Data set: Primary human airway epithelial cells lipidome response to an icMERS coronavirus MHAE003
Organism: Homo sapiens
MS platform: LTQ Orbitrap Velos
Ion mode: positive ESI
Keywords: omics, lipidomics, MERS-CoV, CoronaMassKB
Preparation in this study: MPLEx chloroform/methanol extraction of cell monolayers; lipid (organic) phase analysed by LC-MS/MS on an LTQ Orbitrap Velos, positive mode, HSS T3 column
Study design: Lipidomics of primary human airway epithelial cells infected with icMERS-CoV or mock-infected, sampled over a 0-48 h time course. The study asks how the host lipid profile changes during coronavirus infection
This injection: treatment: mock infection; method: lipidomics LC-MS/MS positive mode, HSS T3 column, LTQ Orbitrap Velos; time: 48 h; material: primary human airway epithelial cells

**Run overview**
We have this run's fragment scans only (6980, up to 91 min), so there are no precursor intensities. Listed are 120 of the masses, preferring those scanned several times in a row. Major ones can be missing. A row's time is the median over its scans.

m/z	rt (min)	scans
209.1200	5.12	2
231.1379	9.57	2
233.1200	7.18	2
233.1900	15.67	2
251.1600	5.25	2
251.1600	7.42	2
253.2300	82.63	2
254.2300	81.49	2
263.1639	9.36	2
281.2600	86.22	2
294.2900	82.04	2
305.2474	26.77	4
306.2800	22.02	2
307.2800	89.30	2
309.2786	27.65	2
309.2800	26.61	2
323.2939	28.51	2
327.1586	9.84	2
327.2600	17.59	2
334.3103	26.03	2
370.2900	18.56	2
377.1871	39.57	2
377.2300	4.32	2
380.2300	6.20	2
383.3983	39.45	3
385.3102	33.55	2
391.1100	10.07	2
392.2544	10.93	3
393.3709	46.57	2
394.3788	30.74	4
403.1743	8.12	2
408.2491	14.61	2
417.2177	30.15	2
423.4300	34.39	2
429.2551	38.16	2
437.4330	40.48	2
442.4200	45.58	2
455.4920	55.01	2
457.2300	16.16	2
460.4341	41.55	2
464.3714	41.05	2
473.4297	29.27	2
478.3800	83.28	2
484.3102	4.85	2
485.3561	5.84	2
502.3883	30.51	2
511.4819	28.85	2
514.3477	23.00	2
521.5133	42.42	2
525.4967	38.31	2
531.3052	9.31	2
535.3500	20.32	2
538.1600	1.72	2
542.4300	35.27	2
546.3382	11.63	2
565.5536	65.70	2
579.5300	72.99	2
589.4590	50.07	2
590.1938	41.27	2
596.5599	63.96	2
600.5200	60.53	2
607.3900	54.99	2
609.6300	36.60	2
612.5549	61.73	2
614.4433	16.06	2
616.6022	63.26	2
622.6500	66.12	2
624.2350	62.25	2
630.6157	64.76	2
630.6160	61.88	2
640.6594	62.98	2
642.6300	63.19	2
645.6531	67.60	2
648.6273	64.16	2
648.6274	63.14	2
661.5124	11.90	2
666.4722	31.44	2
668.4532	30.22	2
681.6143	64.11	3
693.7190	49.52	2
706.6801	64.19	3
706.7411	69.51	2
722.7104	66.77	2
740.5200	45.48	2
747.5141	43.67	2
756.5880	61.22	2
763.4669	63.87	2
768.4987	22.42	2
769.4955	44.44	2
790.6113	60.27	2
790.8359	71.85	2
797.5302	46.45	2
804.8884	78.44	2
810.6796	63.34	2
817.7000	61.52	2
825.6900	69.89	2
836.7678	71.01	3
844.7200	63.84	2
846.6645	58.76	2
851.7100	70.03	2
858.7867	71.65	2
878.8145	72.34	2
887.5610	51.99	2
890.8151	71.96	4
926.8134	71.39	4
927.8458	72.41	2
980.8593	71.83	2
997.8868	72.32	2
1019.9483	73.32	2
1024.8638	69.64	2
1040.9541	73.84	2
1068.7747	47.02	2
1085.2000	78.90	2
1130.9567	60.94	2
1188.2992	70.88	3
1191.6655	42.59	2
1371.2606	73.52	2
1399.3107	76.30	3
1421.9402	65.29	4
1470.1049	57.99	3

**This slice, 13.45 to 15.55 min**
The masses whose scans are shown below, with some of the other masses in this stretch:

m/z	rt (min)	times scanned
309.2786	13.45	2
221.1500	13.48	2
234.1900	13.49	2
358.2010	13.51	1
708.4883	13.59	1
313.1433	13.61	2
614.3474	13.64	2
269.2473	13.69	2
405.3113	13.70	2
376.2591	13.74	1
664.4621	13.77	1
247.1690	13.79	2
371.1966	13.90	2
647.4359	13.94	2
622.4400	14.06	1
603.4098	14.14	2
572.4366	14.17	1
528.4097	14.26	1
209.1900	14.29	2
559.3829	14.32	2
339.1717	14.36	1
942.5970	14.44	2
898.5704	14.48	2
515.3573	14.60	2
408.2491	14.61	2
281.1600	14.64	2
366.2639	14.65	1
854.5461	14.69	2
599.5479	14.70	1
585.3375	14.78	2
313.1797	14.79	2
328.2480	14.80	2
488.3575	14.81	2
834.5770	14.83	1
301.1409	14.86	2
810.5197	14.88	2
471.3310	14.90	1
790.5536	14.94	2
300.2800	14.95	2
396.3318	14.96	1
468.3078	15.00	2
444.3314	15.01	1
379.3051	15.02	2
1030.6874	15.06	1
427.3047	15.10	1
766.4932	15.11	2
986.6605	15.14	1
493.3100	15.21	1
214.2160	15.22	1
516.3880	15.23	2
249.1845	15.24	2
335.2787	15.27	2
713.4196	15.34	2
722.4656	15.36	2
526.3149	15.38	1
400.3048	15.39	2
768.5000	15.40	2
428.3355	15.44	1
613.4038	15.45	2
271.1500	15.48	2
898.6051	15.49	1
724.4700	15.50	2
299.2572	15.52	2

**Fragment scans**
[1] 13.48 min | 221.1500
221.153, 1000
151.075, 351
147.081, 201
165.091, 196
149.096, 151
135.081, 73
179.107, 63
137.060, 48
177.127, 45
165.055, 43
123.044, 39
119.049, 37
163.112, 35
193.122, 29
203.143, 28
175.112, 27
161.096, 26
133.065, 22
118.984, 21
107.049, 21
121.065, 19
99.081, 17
Ion C14H21O2+, likely [M+H]+ of C14H20O2; structure open. Estimated probability 0.74.
Fragment ions:
  99.081: C6H11O+
  107.049: C7H7O+
  119.049: C8H7O+
  121.065: C8H9O+
  123.044: C7H7O2+ (C7H14 lost)
  133.065: C9H9O+ (C5H12O lost)
  135.081: C9H11O+ (C5H10O lost)
  137.060: C8H9O2+ (C6H12 lost)
  147.081: C10H11O+ (C4H10O lost)
  149.096: C10H13O+ (C4H8O lost)
  151.075: C9H11O2+ (C5H10 lost)
  161.096: C11H13O+ (C3H8O lost)
  163.112: C11H15O+ (C3H6O lost)
  165.091: C10H13O2+ (C4H8 lost)
  175.112: C12H15O+ (C2H6O lost)
  177.127: C12H17O+ (C2H4O lost)
  179.107: C11H15O2+ (C3H6 lost)
  193.122: C12H17O2+ (C2H4 lost)
  203.143: C14H19O+ (H2O lost)
  221.153: C14H21O2+ precursor

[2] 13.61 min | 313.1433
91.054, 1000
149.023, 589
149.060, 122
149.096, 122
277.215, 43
[M+H]+ of C19H20O4: Benzyl butyl phthalate, CCCCOC(=O)c1ccccc1C(=O)OCc1ccccc1, or an isomer much like it. Estimated probability 0.92.
Fragment ions:
  91.054: C7H7+
  149.023: C8H5O3+
  149.060: C9H9O2+
  149.096: C10H13O+

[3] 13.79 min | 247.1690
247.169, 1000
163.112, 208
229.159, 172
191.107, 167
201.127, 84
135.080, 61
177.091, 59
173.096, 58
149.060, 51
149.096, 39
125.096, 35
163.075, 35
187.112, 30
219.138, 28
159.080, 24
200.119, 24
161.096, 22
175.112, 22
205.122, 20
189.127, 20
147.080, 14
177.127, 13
Ion C16H23O2+, likely [M+H]+ of C16H22O2; structure open. Estimated probability 0.90.
Fragment ions:
  125.096: C8H13O+
  135.080: C9H11O+
  147.080: C10H11O+
  149.060: C9H9O2+ (C7H14 lost)
  149.096: C10H13O+ (C6H10O lost)
  159.080: C11H11O+ (C5H12O lost)
  161.096: C11H13O+ (C5H10O lost)
  163.075: C10H11O2+ (C6H12 lost)
  163.112: C11H15O+ (C5H8O lost)
  173.096: C12H13O+ (C4H10O lost)
  175.112: C12H15O+ (C4H8O lost)
  177.091: C11H13O2+ (C5H10 lost)
  177.127: C12H17O+ (C4H6O lost)
  187.112: C13H15O+ (C3H8O lost)
  189.127: C13H17O+ (C3H6O lost)
  191.107: C12H15O2+ (C4H8 lost)
  200.119: C14H16O+•
  201.127: C14H17O+ (C2H6O lost)
  205.122: C13H17O2+ (C3H6 lost)
  219.138: C14H19O2+ (C2H4 lost)
  229.159: C16H21O+ (H2O lost)
  247.169: C16H23O2+ precursor

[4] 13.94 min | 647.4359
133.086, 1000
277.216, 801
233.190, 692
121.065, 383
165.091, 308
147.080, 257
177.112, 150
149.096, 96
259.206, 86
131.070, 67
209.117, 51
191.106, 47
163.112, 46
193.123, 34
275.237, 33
Composition C34H63O11+; not identified further. Estimated probability 0.96.
Fragment ions:
  121.065: C8H9O+
  131.070: C6H11O3+
  133.086: C6H13O3+
  147.080: C10H11O+
  149.096: C10H13O+
  163.112: C11H15O+
  165.091: C10H13O2+
  177.112: C8H17O4+
  191.106: C12H15O2+
  209.117: C12H17O3+
  233.190: C16H25O+
  259.206: C18H27O+
  277.216: C18H29O2+

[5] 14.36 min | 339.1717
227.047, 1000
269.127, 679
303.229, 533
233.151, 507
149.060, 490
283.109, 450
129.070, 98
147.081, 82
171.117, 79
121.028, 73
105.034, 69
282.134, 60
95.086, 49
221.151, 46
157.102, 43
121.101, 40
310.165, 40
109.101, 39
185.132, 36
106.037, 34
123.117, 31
Mass differences fit C4H8 to 283.109. Small ions: 171.117 C13H15+, 129.070 C10H9+. No confident formula. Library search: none.

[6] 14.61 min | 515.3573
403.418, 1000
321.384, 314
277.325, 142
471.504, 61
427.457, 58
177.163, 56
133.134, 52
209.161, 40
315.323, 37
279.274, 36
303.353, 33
Composition C28H51O8+; not identified further. This scan alone may not settle the call. Some main peaks are unassigned, so the spectrum may be mixed.

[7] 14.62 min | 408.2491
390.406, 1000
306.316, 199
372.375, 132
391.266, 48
Best ion formula, uncertain: C21H34N3O5+. This scan alone may not settle the call. Some main peaks are unassigned, so the spectrum may be mixed.

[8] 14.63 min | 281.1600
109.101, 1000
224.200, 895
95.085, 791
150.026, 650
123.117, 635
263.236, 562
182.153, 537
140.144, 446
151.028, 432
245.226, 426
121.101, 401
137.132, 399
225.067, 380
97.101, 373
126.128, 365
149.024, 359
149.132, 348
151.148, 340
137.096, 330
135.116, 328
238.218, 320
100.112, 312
Small ions: 151.148 C11H19+, 149.132 C11H17+, 140.144 C9H18N+, 126.128 C8H16N+, 121.101 C9H13+, 100.112 C6H14N+, 97.101 C7H13+. No confident formula. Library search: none.

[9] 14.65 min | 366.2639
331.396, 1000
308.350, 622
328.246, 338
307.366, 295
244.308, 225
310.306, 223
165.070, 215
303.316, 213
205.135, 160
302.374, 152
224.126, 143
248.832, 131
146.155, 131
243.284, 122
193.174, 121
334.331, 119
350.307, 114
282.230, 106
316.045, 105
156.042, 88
Composition C21H36NO4+; not identified further. This scan alone may not settle the call. Some main peaks are unassigned, so the spectrum may be mixed.

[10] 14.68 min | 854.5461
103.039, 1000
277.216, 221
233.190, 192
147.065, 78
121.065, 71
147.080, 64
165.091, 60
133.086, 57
[M+NH4]+ of C42H76O16; a weak lead is CCCCCCCCc1ccc(OCCOCCOCCOCCOCCOCCOCCOCCOCCOCCOCCOCCOCCOCC(=O)O)cc1 or something close to it. Estimated probability 0.51.
Fragment ions:
  103.039: C4H7O3+
  121.065: C8H9O+
  133.086: C6H13O3+
  147.065: C6H11O4+
  147.080: C10H11O+
  165.091: C10H13O2+
  233.190: C16H25O+
  277.216: C18H29O2+

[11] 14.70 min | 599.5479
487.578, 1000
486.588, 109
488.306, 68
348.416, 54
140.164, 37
Best ion formula, uncertain: C35H67N8+. This scan alone may not settle the call. Some main peaks are unassigned, so the spectrum may be mixed.

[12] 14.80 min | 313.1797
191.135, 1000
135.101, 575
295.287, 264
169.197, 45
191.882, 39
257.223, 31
Composition C20H25O3+; not identified further. This scan alone may not settle the call. Some main peaks are unassigned, so the spectrum may be mixed.

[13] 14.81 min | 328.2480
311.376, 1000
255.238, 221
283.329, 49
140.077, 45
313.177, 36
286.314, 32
Composition C18H34NO4+; not identified further. This scan alone may not settle the call. Some main peaks are unassigned, so the spectrum may be mixed.

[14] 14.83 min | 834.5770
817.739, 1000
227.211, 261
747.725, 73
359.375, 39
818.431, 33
Best ion formula, uncertain: C40H84NO16+. This scan alone may not settle the call. Some main peaks are unassigned, so the spectrum may be mixed.

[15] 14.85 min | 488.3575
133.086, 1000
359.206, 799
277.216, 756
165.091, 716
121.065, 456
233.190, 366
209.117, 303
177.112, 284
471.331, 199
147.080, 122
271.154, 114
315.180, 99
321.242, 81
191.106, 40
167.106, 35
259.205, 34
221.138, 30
Likely CC(C)(C)CC(C)(C)c1ccc(OCCOCCOCCOCCOCCOCCO)cc1 (C26H46O7, [M+NH4]+). Estimated probability 0.73.
Fragment ions:
  121.065: C8H9O+
  147.080: C10H11O+
  165.091: C10H13O2+
  191.106: C12H15O2+
  209.117: C12H17O3+
  233.190: C16H25O+ (piece *CCOc1ccc(C(C)(C)CC(C)(C)C)cc1)
  271.154: C14H23O5+
  315.180: C16H27O6+
  359.206: C18H31O7+ (piece *c1ccc(OCCOCCOCCOCCOCCOCCO)cc1)
  471.331: C26H47O7+ (NH3 lost)
Structure candidates for C26H46O7 [M+NH4]+, most likely first:
  CC(C)(C)CC(C)(C)c1ccc(OCCOCCOCCOCCOCCOCCO)cc1 73%
  other 27%

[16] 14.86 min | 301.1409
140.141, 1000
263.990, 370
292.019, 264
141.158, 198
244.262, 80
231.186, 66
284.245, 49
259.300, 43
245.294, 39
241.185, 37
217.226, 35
Best ion formula, uncertain: C16H22NaO4+. This scan alone may not settle the call.

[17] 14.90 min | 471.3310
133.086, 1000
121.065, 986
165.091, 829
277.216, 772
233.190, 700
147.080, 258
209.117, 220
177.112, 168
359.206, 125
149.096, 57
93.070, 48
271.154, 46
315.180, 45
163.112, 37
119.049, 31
Tentatively CC(C)(C)CC(C)(C)c1ccc(OCCOCCOCCOCCOCCOCCO)cc1 (C26H46O7, [M+H]+). Estimated probability 0.67.
Fragment ions:
  93.070: C7H9+
  121.065: C8H9O+
  147.080: C10H11O+
  149.096: C10H13O+
  165.091: C10H13O2+
  209.117: C12H17O3+
  233.190: C16H25O+
  271.154: C14H23O5+
  277.216: C18H29O2+
  315.180: C16H27O6+
  359.206: C18H31O7+
Structure candidates for C26H46O7 [M+H]+, most likely first:
  CC(C)(C)CC(C)(C)c1ccc(OCCOCCOCCOCCOCCOCCO)cc1 67%
  other 33%

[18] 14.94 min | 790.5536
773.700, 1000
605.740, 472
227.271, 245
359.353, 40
Best ion formula, uncertain: C38H80NO15+. This scan alone may not settle the call. Some main peaks are unassigned, so the spectrum may be mixed.

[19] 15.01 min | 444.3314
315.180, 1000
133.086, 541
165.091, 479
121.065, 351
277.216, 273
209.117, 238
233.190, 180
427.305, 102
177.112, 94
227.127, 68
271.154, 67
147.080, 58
Likely CC(C)(C)CC(C)(C)c1ccc(OCCOCCOCCOCCOCCO)cc1 (C24H42O6, [M+NH4]+). Estimated probability 0.71. Class: Benzene and substituted derivatives.
Fragment ions:
  121.065: C8H9O+
  147.080: C10H11O+
  165.091: C10H13O2+
  209.117: C12H17O3+
  227.127: C12H19O4+
  233.190: C16H25O+ (piece *CCOc1ccc(C(C)(C)CC(C)(C)C)cc1)
  271.154: C14H23O5+
  315.180: C16H27O6+ (piece *c1ccc(OCCOCCOCCOCCOCCO)cc1)
  427.305: C24H43O6+ (NH3 lost)
Structure candidates for C24H42O6 [M+NH4]+, most likely first:
  CC(C)(C)CC(C)(C)c1ccc(OCCOCCOCCOCCOCCO)cc1 71%
  CCCCCC(C)(C)c1ccc(OCCOCCOCCOCCOCCO)cc1 4%
  other 25%

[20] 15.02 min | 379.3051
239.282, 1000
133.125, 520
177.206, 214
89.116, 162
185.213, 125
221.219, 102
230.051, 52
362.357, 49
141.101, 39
Composition C20H43O6+; not identified further. This scan alone may not settle the call. Some main peaks are unassigned, so the spectrum may be mixed.

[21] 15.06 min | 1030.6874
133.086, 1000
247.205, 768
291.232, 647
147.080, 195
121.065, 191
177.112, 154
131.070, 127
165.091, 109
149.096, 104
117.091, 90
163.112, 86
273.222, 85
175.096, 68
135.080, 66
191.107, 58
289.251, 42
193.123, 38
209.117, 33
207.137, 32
Tentatively CCCCCCCCCc1ccc(OCCOCCOCCOCCOCCOCCOCCOCCOCCOCCOCCOCCOCCOCCOCCOCCOCCOCCO)cc1 (C51H96O19, [M+NH4]+). Estimated probability 0.67.
Fragment ions:
  117.091: C6H13O2+
  121.065: C8H9O+
  131.070: C6H11O3+
  133.086: C6H13O3+
  135.080: C9H11O+
  147.080: C10H11O+
  149.096: C10H13O+
  163.112: C11H15O+
  165.091: C10H13O2+
  175.096: C8H15O4+
  177.112: C8H17O4+
  191.107: C12H15O2+
  247.205: C17H27O+
  273.222: C19H29O+
  289.251: C20H33O+
  291.232: C19H31O2+
Structure candidates for C51H96O19 [M+NH4]+, most likely first:
  CCCCCCCCCc1ccc(OCCOCCOCCOCCOCCOCCOCCOCCOCCOCCOCCOCCOCCOCCOCCOCCOCCOCCO)cc1 67%
  other 33%

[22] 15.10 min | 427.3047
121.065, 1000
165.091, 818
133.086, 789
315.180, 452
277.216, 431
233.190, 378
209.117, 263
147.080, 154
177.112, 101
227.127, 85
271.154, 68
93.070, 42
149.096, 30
Tentatively CC(C)(C)CC(C)(C)c1ccc(OCCOCCOCCOCCOCCO)cc1 (C24H42O6, [M+H]+). Estimated probability 0.69.
Fragment ions:
  93.070: C7H9+
  121.065: C8H9O+
  147.080: C10H11O+
  165.091: C10H13O2+
  209.117: C12H17O3+
  227.127: C12H19O4+
  233.190: C16H25O+
  271.154: C14H23O5+
  277.216: C18H29O2+
  315.180: C16H27O6+
Structure candidates for C24H42O6 [M+H]+, most likely first:
  CC(C)(C)CC(C)(C)c1ccc(OCCOCCOCCOCCOCCO)cc1 69%
  CCCCCC(C)(C)c1ccc(OCCOCCOCCOCCOCCO)cc1 4%
  other 27%

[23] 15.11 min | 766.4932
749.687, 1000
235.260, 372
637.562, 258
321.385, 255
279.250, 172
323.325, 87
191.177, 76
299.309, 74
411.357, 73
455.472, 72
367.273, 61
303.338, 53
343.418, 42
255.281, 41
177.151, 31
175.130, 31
Composition C38H72NO14+; not identified further. This scan alone may not settle the call. Some main peaks are unassigned, so the spectrum may be mixed.

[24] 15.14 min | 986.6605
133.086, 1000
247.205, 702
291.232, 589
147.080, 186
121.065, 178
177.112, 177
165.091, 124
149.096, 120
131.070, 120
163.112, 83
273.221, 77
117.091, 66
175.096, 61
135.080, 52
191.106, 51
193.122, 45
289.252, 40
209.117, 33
Tentatively CCCCCCCCCc1ccc(OCCOCCOCCOCCOCCOCCOCCOCCOCCOCCOCCOCCOCCOCCOCCOCCOCCO)cc1 (C49H92O18, [M+NH4]+). Estimated probability 0.60.
Fragment ions:
  117.091: C6H13O2+
  121.065: C8H9O+
  131.070: C6H11O3+
  133.086: C6H13O3+
  135.080: C9H11O+
  147.080: C10H11O+
  149.096: C10H13O+
  163.112: C11H15O+
  165.091: C10H13O2+
  175.096: C8H15O4+
  177.112: C8H17O4+
  191.106: C12H15O2+
  193.122: C12H17O2+
  247.205: C17H27O+
  273.221: C19H29O+
  291.232: C19H31O2+
Structure candidates for C49H92O18 [M+NH4]+, most likely first:
  CCCCCCCCCc1ccc(OCCOCCOCCOCCOCCOCCOCCOCCOCCOCCOCCOCCOCCOCCOCCOCCOCCO)cc1 60%
  other 40%

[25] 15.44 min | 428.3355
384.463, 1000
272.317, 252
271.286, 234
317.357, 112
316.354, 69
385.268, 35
Composition C24H46NO5+; not identified further. This scan alone may not settle the call. Some main peaks are unassigned, so the spectrum may be mixed.

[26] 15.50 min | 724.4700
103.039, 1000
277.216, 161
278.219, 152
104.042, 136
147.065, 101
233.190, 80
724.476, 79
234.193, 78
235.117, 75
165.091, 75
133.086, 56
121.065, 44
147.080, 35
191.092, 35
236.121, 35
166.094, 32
Best ion formula, uncertain: C36H68NO13+. The selected precursor is its M+2 isotope peak. Estimated probability 0.55.

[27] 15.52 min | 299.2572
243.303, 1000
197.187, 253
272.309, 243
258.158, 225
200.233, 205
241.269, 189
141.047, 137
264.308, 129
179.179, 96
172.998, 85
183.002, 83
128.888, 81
Best ion formula, uncertain: C18H35O3+. Some main peaks are unassigned, so the spectrum may be mixed.

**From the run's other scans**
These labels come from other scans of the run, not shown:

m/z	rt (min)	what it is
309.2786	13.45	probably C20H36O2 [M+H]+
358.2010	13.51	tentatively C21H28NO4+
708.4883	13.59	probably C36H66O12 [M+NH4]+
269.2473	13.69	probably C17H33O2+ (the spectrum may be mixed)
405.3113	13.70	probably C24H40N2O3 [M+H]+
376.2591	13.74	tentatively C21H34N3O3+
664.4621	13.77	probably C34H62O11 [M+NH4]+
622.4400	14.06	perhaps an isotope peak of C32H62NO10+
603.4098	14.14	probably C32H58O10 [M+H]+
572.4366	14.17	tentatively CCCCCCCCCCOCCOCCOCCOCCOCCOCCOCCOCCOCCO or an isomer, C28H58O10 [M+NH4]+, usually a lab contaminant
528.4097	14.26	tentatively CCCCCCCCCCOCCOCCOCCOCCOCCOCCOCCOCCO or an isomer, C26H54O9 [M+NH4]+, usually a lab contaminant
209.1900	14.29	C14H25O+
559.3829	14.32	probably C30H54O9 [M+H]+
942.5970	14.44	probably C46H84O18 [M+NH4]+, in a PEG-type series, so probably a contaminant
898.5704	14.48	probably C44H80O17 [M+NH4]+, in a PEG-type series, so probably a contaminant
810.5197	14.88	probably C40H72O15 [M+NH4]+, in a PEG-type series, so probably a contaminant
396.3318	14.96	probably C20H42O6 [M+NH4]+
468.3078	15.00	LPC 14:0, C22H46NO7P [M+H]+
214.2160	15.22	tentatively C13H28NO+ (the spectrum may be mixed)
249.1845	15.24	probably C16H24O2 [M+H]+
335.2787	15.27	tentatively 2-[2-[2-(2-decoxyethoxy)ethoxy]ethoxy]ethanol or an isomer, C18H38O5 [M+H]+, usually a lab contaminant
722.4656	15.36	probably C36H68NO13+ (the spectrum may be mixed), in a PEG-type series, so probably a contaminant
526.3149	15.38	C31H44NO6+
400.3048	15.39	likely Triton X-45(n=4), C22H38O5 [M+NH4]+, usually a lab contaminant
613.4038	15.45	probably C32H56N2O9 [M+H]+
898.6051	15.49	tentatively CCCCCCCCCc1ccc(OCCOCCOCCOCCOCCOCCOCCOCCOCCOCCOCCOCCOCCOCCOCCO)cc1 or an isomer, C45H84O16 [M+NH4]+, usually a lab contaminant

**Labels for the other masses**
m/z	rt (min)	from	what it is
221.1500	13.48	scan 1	probably C14H20O2 [M+H]+
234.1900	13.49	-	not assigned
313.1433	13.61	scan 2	Benzyl butyl phthalate or an isomer, C19H20O4 [M+H]+, usually a lab contaminant
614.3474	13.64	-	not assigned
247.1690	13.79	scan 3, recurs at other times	probably C16H22O2 [M+H]+ (perhaps background, or a peak's tail)
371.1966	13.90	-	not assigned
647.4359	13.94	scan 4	C34H63O11+
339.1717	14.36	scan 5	not assigned
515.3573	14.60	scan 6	probably C28H51O8+ (the spectrum may be mixed)
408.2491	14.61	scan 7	tentatively C21H34N3O5+ (the spectrum may be mixed)
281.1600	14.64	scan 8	not assigned
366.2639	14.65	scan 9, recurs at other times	probably C21H36NO4+ (the spectrum may be mixed) (perhaps background, or a peak's tail)
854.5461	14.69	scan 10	tentatively CCCCCCCCc1ccc(OCCOCCOCCOCCOCCOCCOCCOCCOCCOCCOCCOCCOCCOCC(=O)O)cc1 or an isomer, C42H76O16 [M+NH4]+, usually a lab contaminant
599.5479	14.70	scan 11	tentatively C35H67N8+ (the spectrum may be mixed)
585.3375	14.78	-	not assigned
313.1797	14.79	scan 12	probably C20H25O3+ (the spectrum may be mixed)
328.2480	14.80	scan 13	probably C18H34NO4+ (the spectrum may be mixed)
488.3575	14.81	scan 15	likely CC(C)(C)CC(C)(C)c1ccc(OCCOCCOCCOCCOCCOCCO)cc1, C26H46O7 [M+NH4]+, usually a lab contaminant
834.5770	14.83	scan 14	tentatively C40H84NO16+ (the spectrum may be mixed)
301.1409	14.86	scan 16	tentatively C16H22NaO4+
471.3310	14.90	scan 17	tentatively CC(C)(C)CC(C)(C)c1ccc(OCCOCCOCCOCCOCCOCCO)cc1, C26H46O7 [M+H]+, usually a lab contaminant
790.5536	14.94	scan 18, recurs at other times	tentatively C38H80NO15+ (the spectrum may be mixed) (perhaps background, or a peak's tail)
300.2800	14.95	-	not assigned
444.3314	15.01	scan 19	likely CC(C)(C)CC(C)(C)c1ccc(OCCOCCOCCOCCOCCO)cc1, C24H42O6 [M+NH4]+, usually a lab contaminant
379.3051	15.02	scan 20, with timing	probably [M+H]+ of the molecule that gives 396.3318 (C20H42O6)
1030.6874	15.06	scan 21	tentatively CCCCCCCCCc1ccc(OCCOCCOCCOCCOCCOCCOCCOCCOCCOCCOCCOCCOCCOCCOCCOCCOCCOCCO)cc1, C51H96O19 [M+NH4]+, usually a lab contaminant
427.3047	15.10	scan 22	tentatively CC(C)(C)CC(C)(C)c1ccc(OCCOCCOCCOCCOCCO)cc1, C24H42O6 [M+H]+, usually a lab contaminant
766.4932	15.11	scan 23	probably C38H72NO14+ (the spectrum may be mixed), in a PEG-type series, so probably a contaminant
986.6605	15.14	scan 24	tentatively CCCCCCCCCc1ccc(OCCOCCOCCOCCOCCOCCOCCOCCOCCOCCOCCOCCOCCOCCOCCOCCOCCO)cc1, C49H92O18 [M+NH4]+, usually a lab contaminant
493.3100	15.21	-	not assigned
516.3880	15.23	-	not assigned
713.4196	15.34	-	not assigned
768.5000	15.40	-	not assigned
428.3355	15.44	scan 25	probably C24H46NO5+ (the spectrum may be mixed)
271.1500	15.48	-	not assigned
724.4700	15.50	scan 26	perhaps an isotope peak of C36H68NO13+
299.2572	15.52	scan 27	tentatively C18H35O3+ (the spectrum may be mixed)

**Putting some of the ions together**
- At 14.96 min, 2 masses probably come from one molecule, C20H42O6: 396.3318 [M+NH4]+ and 379.3051 [M+H]+.